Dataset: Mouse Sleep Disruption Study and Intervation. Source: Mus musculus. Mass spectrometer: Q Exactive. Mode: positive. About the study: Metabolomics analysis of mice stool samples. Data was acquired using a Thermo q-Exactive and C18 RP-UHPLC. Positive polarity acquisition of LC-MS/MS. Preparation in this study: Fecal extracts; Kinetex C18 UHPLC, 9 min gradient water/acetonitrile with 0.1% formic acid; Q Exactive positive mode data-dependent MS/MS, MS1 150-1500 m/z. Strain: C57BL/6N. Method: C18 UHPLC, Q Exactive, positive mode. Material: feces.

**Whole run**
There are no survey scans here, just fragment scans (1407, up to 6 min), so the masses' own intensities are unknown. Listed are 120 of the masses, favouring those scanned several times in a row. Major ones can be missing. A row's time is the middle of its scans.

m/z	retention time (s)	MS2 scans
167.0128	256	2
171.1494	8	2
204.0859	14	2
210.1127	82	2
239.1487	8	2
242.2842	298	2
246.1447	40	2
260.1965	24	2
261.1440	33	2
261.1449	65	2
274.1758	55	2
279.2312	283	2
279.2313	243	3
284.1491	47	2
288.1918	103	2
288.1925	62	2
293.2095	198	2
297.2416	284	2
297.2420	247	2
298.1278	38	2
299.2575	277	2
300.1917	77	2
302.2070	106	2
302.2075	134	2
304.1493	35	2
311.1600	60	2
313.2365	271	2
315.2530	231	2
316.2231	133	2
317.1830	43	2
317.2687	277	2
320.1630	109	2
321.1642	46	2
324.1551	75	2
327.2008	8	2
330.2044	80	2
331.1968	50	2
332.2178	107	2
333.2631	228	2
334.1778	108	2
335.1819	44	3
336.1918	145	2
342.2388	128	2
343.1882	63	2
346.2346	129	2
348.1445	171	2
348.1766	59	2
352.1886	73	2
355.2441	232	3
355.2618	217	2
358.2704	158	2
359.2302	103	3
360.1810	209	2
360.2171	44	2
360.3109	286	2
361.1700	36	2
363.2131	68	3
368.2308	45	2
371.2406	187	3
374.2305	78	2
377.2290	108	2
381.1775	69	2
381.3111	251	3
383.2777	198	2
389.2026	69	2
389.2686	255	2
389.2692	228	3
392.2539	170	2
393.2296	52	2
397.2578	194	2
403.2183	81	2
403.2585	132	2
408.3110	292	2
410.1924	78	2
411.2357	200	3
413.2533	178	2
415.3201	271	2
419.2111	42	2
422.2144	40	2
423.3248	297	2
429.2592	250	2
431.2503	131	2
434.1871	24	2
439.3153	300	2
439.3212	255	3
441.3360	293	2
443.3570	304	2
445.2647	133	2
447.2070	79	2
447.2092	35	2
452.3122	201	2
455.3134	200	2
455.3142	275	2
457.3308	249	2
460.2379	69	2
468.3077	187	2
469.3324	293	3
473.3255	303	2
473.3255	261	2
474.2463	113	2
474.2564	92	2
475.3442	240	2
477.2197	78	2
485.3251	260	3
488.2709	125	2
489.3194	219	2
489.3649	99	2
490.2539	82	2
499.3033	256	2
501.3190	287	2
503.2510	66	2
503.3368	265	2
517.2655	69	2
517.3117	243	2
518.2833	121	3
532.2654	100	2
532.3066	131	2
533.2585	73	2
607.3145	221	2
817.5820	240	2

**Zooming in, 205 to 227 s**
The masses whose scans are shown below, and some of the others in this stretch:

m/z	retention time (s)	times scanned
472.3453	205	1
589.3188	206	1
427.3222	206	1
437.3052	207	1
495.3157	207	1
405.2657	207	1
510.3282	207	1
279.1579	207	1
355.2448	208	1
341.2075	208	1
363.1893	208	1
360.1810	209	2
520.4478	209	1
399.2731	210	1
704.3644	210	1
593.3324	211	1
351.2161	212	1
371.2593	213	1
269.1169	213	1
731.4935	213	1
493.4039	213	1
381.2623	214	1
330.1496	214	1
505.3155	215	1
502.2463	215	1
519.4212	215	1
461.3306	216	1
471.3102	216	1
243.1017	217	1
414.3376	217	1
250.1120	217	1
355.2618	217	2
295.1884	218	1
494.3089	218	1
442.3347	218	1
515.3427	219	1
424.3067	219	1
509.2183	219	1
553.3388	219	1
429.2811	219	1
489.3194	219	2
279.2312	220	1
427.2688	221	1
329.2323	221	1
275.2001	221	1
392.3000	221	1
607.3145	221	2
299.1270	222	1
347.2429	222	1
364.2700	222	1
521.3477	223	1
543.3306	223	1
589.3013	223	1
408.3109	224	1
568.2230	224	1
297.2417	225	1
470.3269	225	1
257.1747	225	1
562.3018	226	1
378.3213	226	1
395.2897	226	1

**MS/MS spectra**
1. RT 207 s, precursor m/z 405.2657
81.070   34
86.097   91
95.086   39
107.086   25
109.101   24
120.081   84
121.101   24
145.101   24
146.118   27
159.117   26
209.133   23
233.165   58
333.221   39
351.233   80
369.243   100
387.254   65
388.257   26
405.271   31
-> Mass differences fit H2O to 387.254. Fragments with one fitting formula: 159.117 C12H15+, 146.118 C7H16NO2+, 145.101 C11H13+, 121.101 C9H13+, 109.101 C8H13+, 107.086 C8H11+, 95.086 C7H11+, 86.097 C5H12N+, 81.070 C6H9+. No formula scored well. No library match.

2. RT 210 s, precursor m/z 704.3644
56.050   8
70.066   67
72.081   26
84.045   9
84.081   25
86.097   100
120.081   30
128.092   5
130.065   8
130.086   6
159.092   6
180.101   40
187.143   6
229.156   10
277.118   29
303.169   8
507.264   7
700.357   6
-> Fragments with one fitting formula: 159.092 C10H11N2+, 130.065 C9H8N+, 86.097 C5H12N+, 84.081 C5H10N+, 84.045 C4H6NO+, 72.081 C4H10N+, 70.066 C4H8N+, 56.050 C3H6N+. No formula scored well. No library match.

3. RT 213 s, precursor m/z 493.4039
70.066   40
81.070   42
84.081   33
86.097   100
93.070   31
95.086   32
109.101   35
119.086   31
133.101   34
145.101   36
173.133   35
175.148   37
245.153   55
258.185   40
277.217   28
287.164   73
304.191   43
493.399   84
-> Fragments with one fitting formula: 173.133 C13H17+, 145.101 C11H13+, 133.101 C10H13+, 119.086 C9H11+, 109.101 C8H13+, 95.086 C7H11+, 93.070 C7H9+, 86.097 C5H12N+, 84.081 C5H10N+, 81.070 C6H9+, 70.066 C4H8N+. No formula scored well. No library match.

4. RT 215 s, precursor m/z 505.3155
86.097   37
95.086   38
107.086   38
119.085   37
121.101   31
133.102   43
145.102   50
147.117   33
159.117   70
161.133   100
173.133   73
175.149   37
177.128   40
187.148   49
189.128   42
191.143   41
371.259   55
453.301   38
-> Fragments with one fitting formula: 173.133 C13H17+, 161.133 C12H17+, 159.117 C12H15+, 147.117 C11H15+, 145.102 C11H13+, 133.102 C10H13+, 121.101 C9H13+, 119.085 C9H11+, 107.086 C8H11+, 95.086 C7H11+, 86.097 C5H12N+. No formula scored well. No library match.

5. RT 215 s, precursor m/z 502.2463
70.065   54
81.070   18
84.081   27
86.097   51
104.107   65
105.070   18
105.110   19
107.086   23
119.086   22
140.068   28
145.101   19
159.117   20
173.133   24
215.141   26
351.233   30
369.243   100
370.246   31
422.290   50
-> Ion formula probably C24H40NO8S+. Class: Steroids and steroid derivatives.
Fragment ions: 81.070 C6H9+; 105.070 C8H9+; 107.086 C8H11+; 119.086 C9H11+; 145.101 C11H13+; 159.117 C12H15+; 173.133 C13H17+; 422.290 C24H40NO5+ (SO3 lost)

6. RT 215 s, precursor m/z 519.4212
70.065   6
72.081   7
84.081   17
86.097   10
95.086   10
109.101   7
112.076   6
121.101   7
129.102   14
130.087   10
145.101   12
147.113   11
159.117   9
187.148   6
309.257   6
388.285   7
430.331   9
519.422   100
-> Fragments with one fitting formula: 159.117 C12H15+, 147.113 C6H15N2O2+, 145.101 C11H13+, 130.087 C6H12NO2+, 121.101 C9H13+, 112.076 C6H10NO+, 109.101 C8H13+, 95.086 C7H11+, 86.097 C5H12N+, 84.081 C5H10N+, 72.081 C4H10N+, 70.065 C4H8N+. No formula scored well. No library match.

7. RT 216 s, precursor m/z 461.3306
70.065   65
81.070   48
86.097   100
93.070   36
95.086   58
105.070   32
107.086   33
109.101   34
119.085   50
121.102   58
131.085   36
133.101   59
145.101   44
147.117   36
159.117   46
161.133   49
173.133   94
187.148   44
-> Fragments with one fitting formula: 173.133 C13H17+, 161.133 C12H17+, 159.117 C12H15+, 147.117 C11H15+, 145.101 C11H13+, 133.101 C10H13+, 131.085 C10H11+, 121.102 C9H13+, 119.085 C9H11+, 109.101 C8H13+, 107.086 C8H11+, 105.070 C8H9+, 95.086 C7H11+, 93.070 C7H9+, 86.097 C5H12N+, 81.070 C6H9+, 70.065 C4H8N+. No formula scored well. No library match.

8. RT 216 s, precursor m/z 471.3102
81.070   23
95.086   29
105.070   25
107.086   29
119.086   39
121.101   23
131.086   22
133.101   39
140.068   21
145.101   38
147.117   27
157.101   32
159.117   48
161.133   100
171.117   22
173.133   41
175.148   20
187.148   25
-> Likely formula C29H42O5 ([M+H]+, ion C29H43O5+).
Fragment ions: 81.070 C6H9+; 95.086 C7H11+; 105.070 C8H9+; 107.086 C8H11+; 119.086 C9H11+; 121.101 C9H13+; 131.086 C10H11+; 133.101 C10H13+; 145.101 C11H13+; 147.117 C11H15+; 157.101 C12H13+; 159.117 C12H15+; 161.133 C12H17+; 171.117 C13H15+; 173.133 C13H17+; 175.148 C13H19+; 187.148 C14H19+

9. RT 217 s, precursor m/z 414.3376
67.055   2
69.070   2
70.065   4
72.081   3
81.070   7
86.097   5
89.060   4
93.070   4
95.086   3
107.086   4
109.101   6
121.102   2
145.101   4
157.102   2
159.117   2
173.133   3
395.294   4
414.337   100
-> Ion formula probably C27H44NO2+.
Possible structures for C27H43NO2 [M+H]+ (probability): Solasodine, CC1CCC2(NC1)OC1CC3C4CC=C5CC(O)CCC5(C)C4CCC3(C)C1C2C: 11%; Petiline, CC1CCC(C(C)C2CCC3C4CC(=O)C5CC(O)CCC5(C)C4CCC23C)=NC1: 9%; CC1=C(CCC(C)CN)OC2CC3C4CC=C5CC(O)CCC5(C)C4CCC3(C)C12: 6%; something else: 74%
Fragment ions: 67.055 C5H7+; 69.070 C5H9+; 70.065 C4H8N+; 72.081 C4H10N+; 81.070 C6H9+; 86.097 C5H12N+; 93.070 C7H9+; 95.086 C7H11+; 107.086 C8H11+; 109.101 C8H13+; 121.102 C9H13+; 145.101 C11H13+; 157.102 C12H13+; 159.117 C12H15+; 173.133 C13H17+; 414.337 C27H44NO2+ precursor

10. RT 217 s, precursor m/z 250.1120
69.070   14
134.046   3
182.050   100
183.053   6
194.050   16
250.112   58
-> [M+H]+ of C11H15N5S; best candidate, uncertain: N-(3-methylbut-2-enyl)-2-methylsulfanyl-7H-purin-6-amine, CSc1nc(NCC=C(C)C)c2[nH]cnc2n1.
Possible structures for C11H15N5S [M+H]+ (probability): N-(3-methylbut-2-enyl)-2-methylsulfanyl-7H-purin-6-amine, CSc1nc(NCC=C(C)C)c2[nH]cnc2n1: 62%; something else: 38%
Fragment ions: 69.070 C5H9+; 182.050 C6H8N5S+ (C5H8 lost); 194.050 C7H8N5S+ (C4H8 lost); 250.112 C11H16N5S+ precursor

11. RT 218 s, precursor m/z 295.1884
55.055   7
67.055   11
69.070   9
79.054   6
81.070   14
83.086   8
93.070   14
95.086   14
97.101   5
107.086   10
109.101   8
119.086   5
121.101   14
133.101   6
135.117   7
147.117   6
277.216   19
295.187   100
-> Fragments with one fitting formula: 135.117 C10H15+, 109.101 C8H13+, 97.101 C7H13+, 95.086 C7H11+, 93.070 C7H9+, 83.086 C6H11+, 81.070 C6H9+, 79.054 C6H7+, 69.070 C5H9+, 67.055 C5H7+, 55.055 C4H7+. No formula scored well. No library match.

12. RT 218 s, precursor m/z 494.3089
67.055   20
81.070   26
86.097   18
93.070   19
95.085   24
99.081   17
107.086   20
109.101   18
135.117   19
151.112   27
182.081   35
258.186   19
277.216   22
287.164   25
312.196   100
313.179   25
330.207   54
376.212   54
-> Likely formula C27H43NO7 ([M+H]+, ion C27H44NO7+).
Fragment ions: 67.055 C5H7+; 81.070 C6H9+; 86.097 C5H12N+; 93.070 C7H9+; 95.085 C7H11+; 99.081 C6H11O+; 107.086 C8H11+; 109.101 C8H13+; 135.117 C10H15+; 151.112 C10H15O+; 182.081 C9H12NO3+; 258.186 C17H24NO+; 277.216 C18H29O2+; 287.164 C18H23O3+; 330.207 C20H28NO3+; 376.212 C21H30NO5+

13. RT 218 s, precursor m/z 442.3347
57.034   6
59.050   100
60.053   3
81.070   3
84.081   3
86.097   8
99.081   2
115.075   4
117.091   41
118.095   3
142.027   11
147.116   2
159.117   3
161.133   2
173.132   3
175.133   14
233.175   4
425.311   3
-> Likely PPG (7), CC(O)COC(C)COC(C)COC(C)COC(C)COC(C)COC(C)CO (C21H44O8, [M+NH4]+). Class: Organooxygen compounds.
Possible structures for C21H44O8 [M+NH4]+ (probability): PPG (7), CC(O)COC(C)COC(C)COC(C)COC(C)COC(C)COC(C)CO: 83%; CC(O)COCC(C)OCC(C)OCC(C)OCC(C)OCC(C)OCC(C)O: 3%; something else: 14%
Fragment ions: 57.034 C3H5O+; 59.050 C3H7O+; 117.091 C6H13O2+; 142.027 C6H6O4+•; 175.133 C9H19O3+

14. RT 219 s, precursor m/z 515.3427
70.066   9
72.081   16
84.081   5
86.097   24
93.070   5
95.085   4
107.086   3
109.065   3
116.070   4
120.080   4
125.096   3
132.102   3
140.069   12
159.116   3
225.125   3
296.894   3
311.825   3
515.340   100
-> Fragments with one fitting formula: 159.116 C12H15+, 132.102 C6H14NO2+, 116.070 C5H10NO2+, 107.086 C8H11+, 95.085 C7H11+, 93.070 C7H9+, 86.097 C5H12N+, 84.081 C5H10N+, 72.081 C4H10N+, 70.066 C4H8N+. No formula scored well. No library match.

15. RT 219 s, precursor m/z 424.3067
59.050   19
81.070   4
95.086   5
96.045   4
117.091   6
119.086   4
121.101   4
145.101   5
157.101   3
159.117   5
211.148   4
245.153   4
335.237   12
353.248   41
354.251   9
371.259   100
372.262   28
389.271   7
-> [M+NH4]+ of C24H38O5; probably 3-Dehydrocholic acid, CC(CCC(=O)O)C1CCC2C3C(O)CC4CC(=O)CCC4(C)C3CC(O)C12C or a near isomer. Class: Steroids and steroid derivatives.
Possible structures for C24H38O5 [M+NH4]+ (probability): 3-Dehydrocholic acid, CC(CCC(=O)O)C1CCC2C3C(O)CC4CC(=O)CCC4(C)C3CC(O)C12C: 39%; something else: 61%
Fragment ions: 59.050 C3H7O+; 81.070 C6H9+; 95.086 C7H11+; 117.091 C6H13O2+; 145.101 C11H13+; 159.117 C12H15+; 211.148 C16H19+; 335.237 C24H31O+; 353.248 C24H33O2+; 371.259 C24H35O3+ (2 H2O + NH3 lost); 389.271 C24H37O4+ (H2O + NH3 lost)

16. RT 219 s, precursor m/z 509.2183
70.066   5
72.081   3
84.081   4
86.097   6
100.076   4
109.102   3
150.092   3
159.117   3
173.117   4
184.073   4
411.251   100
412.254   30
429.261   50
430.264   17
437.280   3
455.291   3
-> Likely formula C24H38O8S ([M+Na]+, ion C24H38NaO8S+). Class: Steroids and steroid derivatives. A better scan would help confirm this.
Possible structures for C24H38O8S [M+Na]+ (probability): CC(CCC(=O)O)C1CCC2C3C(O)CC4CC(OS(=O)(=O)O)CCC4(C)C3CC(=O)C12C (in silico): 12%; CC(CCC(=O)O)C1CCC2C3C(OS(=O)(=O)O)CC4CC(=O)CCC4(C)C3CC(O)C12C: 11%; CC(CCC(=O)O)C1CCC2C3C(=O)CC4CC(O)CCC4(C)C3CC(OS(=O)(=O)O)C12C (in silico): 3%; something else: 74%
Fragment ions: 173.117 C9H17O3+; 411.251 C24H36NaO4+ (H2O4S lost); 429.261 C24H38NaO5+ (SO3 lost)

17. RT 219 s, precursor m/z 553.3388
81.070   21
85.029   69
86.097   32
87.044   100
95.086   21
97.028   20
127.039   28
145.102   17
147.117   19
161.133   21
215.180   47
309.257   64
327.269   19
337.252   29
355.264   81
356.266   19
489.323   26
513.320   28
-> Mass differences fit CH2O2 + H2O to 489.323. Fragments with one fitting formula: 161.133 C12H17+, 147.117 C11H15+, 145.102 C11H13+, 95.086 C7H11+, 87.044 C4H7O2+, 86.097 C5H12N+, 85.029 C4H5O2+, 81.070 C6H9+. No formula scored well. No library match.

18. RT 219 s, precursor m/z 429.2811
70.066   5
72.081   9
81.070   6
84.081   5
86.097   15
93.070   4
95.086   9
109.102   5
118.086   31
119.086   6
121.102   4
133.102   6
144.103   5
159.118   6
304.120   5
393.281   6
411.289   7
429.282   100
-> Fragments with one fitting formula: 159.118 C12H15+, 144.103 C7H14NO2+, 133.102 C10H13+, 121.102 C9H13+, 119.086 C9H11+, 118.086 C5H12NO2+, 109.102 C8H13+, 95.086 C7H11+, 93.070 C7H9+, 86.097 C5H12N+, 84.081 C5H10N+, 81.070 C6H9+, 72.081 C4H10N+, 70.066 C4H8N+. No formula scored well. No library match.

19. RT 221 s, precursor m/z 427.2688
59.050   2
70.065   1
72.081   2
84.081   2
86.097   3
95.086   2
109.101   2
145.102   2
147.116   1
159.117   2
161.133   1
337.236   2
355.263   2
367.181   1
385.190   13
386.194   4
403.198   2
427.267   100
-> Fragments with one fitting formula: 161.133 C12H17+, 159.117 C12H15+, 147.116 C11H15+, 145.102 C11H13+, 109.101 C8H13+, 95.086 C7H11+, 86.097 C5H12N+, 84.081 C5H10N+, 72.081 C4H10N+, 70.065 C4H8N+, 59.050 C3H7O+. No formula scored well. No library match.

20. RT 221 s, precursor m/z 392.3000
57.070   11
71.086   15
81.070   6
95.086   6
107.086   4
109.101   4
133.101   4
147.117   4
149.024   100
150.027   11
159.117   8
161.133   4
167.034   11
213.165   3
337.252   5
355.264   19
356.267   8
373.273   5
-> Fragments with one fitting formula: 159.117 C12H15+, 95.086 C7H11+, 81.070 C6H9+, 71.086 C5H11+, 57.070 C4H9+. No formula scored well. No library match.

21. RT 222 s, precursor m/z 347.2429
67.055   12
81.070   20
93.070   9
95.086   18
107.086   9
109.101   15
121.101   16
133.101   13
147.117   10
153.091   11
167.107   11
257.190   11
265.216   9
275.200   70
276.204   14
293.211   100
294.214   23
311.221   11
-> Likely formula C18H34O6 ([M+H]+, ion C18H35O6+). Class: Fatty Acyls.
Fragment ions: 67.055 C5H7+; 81.070 C6H9+; 93.070 C7H9+; 95.086 C7H11+; 107.086 C8H11+; 109.101 C8H13+; 121.101 C9H13+; 133.101 C10H13+; 147.117 C11H15+; 153.091 C9H13O2+; 167.107 C10H15O2+; 257.190 C18H25O+; 265.216 C17H29O2+; 275.200 C18H27O2+; 293.211 C18H29O3+ (3 H2O lost); 311.221 C18H31O4+ (2 H2O lost)

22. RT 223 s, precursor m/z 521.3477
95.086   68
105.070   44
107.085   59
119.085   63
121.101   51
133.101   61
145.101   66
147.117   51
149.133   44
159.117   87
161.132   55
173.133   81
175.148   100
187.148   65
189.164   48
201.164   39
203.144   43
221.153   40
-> Fragments with one fitting formula: 173.133 C13H17+, 161.132 C12H17+, 159.117 C12H15+, 149.133 C11H17+, 147.117 C11H15+, 145.101 C11H13+, 133.101 C10H13+, 121.101 C9H13+, 119.085 C9H11+, 107.085 C8H11+, 105.070 C8H9+, 95.086 C7H11+. No formula scored well. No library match.

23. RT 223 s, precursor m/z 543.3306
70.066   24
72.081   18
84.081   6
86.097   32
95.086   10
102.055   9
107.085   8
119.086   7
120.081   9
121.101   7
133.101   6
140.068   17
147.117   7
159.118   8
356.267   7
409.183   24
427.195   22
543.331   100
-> Fragments with one fitting formula: 159.118 C12H15+, 147.117 C11H15+, 133.101 C10H13+, 121.101 C9H13+, 119.086 C9H11+, 107.085 C8H11+, 102.055 C4H8NO2+, 95.086 C7H11+, 86.097 C5H12N+, 84.081 C5H10N+, 72.081 C4H10N+, 70.066 C4H8N+. No formula scored well. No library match.

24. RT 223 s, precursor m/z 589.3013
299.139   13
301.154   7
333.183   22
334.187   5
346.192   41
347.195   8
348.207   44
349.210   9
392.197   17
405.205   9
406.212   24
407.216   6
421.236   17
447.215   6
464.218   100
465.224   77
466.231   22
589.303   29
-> Likely formula C33H40N4O6 ([M+H]+, ion C33H41N4O6+). Class: Tetrapyrroles and derivatives.
Possible structures for C33H40N4O6 [M+H]+ (probability): CC=C1C(=CC2=NC(=Cc3[nH]c(CC4NC(=O)C(CC)=C4C)c(C)c3CCC(=O)O)C(CCC(=O)O)=C2C)NC(=O)C1C (in silico): 10%; something else: 90%
Fragment ions: 299.139 C17H19N2O3+; 301.154 C17H21N2O3+; 333.183 C21H23N3O+•; 346.192 C22H24N3O+; 348.207 C22H26N3O+; 392.197 C23H26N3O3+; 406.212 C24H28N3O3+; 464.218 C26H30N3O5+; 465.224 C26H31N3O5+•; 589.303 C33H41N4O6+ precursor

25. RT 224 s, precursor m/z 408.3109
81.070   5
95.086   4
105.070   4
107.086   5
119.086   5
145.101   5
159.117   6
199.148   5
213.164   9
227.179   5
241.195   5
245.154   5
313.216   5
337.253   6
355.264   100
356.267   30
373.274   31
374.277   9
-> [M+NH4]+ of C24H38O4; a weak lead is 7alpha-hydroxy-3-oxo-5beta-cholan-24-oate, CC(CCC(=O)O)C1CCC2C3C(O)CC4CC(=O)CCC4(C)C3CCC12C or something close to it. Class: Steroids and steroid derivatives.
Fragment ions: 81.070 C6H9+; 95.086 C7H11+; 105.070 C8H9+; 107.086 C8H11+; 119.086 C9H11+; 145.101 C11H13+; 159.117 C12H15+; 199.148 C15H19+; 213.164 C16H21+; 313.216 C21H29O2+; 337.253 C24H33O+; 355.264 C24H35O2+ (2 H2O + NH3 lost); 373.274 C24H37O3+ (H2O + NH3 lost)

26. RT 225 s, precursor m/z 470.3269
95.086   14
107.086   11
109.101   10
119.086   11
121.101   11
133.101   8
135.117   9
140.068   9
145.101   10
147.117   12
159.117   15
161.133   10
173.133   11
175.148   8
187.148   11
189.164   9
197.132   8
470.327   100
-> Ion formula C29H44NO4+; adduct and structure open. A better scan would help confirm this.
Fragment ions: 95.086 C7H11+; 107.086 C8H11+; 109.101 C8H13+; 119.086 C9H11+; 121.101 C9H13+; 133.101 C10H13+; 135.117 C10H15+; 145.101 C11H13+; 147.117 C11H15+; 159.117 C12H15+; 161.133 C12H17+; 173.133 C13H17+; 175.148 C13H19+; 187.148 C14H19+; 189.164 C14H21+; 197.132 C15H17+; 470.327 C29H44NO4+ precursor

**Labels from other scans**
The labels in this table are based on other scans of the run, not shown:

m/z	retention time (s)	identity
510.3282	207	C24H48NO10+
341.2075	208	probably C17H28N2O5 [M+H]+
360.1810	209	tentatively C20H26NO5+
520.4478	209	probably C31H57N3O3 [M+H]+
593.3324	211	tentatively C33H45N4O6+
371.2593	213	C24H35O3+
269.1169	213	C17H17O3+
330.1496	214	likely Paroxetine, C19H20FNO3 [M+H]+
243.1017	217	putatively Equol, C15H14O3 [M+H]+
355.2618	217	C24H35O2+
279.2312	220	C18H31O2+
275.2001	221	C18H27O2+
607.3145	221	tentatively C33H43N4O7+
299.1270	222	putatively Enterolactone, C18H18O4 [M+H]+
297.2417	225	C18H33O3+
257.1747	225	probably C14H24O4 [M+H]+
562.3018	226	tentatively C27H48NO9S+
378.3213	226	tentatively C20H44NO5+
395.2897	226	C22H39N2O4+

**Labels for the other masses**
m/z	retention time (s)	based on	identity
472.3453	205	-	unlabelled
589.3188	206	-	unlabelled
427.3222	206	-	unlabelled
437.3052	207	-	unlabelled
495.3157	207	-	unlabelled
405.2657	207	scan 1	unlabelled
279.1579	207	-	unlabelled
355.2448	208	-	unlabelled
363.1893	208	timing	probably [M+Na]+ of the molecule that gives 341.2075 (C17H28N2O5)
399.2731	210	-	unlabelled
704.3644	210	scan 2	unlabelled
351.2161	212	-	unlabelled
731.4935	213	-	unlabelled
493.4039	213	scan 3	unlabelled
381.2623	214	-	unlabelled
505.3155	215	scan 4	unlabelled
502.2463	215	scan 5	tentatively C24H40NO8S+
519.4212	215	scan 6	unlabelled
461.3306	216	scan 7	unlabelled
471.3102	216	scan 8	probably C29H42O5 [M+H]+
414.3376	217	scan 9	tentatively C27H44NO2+
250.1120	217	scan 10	tentatively N-(3-methylbut-2-enyl)-2-methylsulfanyl-7H-purin-6-amine, C11H15N5S [M+H]+
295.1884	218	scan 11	unlabelled
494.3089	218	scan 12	probably C27H43NO7 [M+H]+
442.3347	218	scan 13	likely PPG (7), C21H44O8 [M+NH4]+, usually a lab contaminant
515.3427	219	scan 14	unlabelled
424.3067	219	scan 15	likely 3-Dehydrocholic acid or an isomer, C24H38O5 [M+NH4]+
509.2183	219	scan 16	probably C24H38O8S [M+Na]+
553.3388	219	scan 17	unlabelled
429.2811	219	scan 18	unlabelled
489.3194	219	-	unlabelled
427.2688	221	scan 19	unlabelled
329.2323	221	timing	probably [M+H-H2O]+ of the molecule that gives 347.2429 (C18H34O6)
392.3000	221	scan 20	unlabelled
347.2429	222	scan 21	probably C18H34O6 [M+H]+
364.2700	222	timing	probably [M+NH4]+ of the molecule that gives 347.2429 (C18H34O6)
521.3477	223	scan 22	unlabelled
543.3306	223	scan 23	unlabelled
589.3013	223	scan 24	probably C33H40N4O6 [M+H]+
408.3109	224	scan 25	tentatively 7alpha-hydroxy-3-oxo-5beta-cholan-24-oate or an isomer, C24H38O4 [M+NH4]+
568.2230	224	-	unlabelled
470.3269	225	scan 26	probably C29H44NO4+

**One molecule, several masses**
- At 208 s, 2 masses probably come from one molecule, C17H28N2O5: 341.2075 [M+H]+ and 363.1893 [M+Na]+.
- At 222 s, 3 masses probably come from one molecule, C18H34O6: 347.2429 [M+H]+, 364.2700 [M+NH4]+ and 329.2323 [M+H-H2O]+.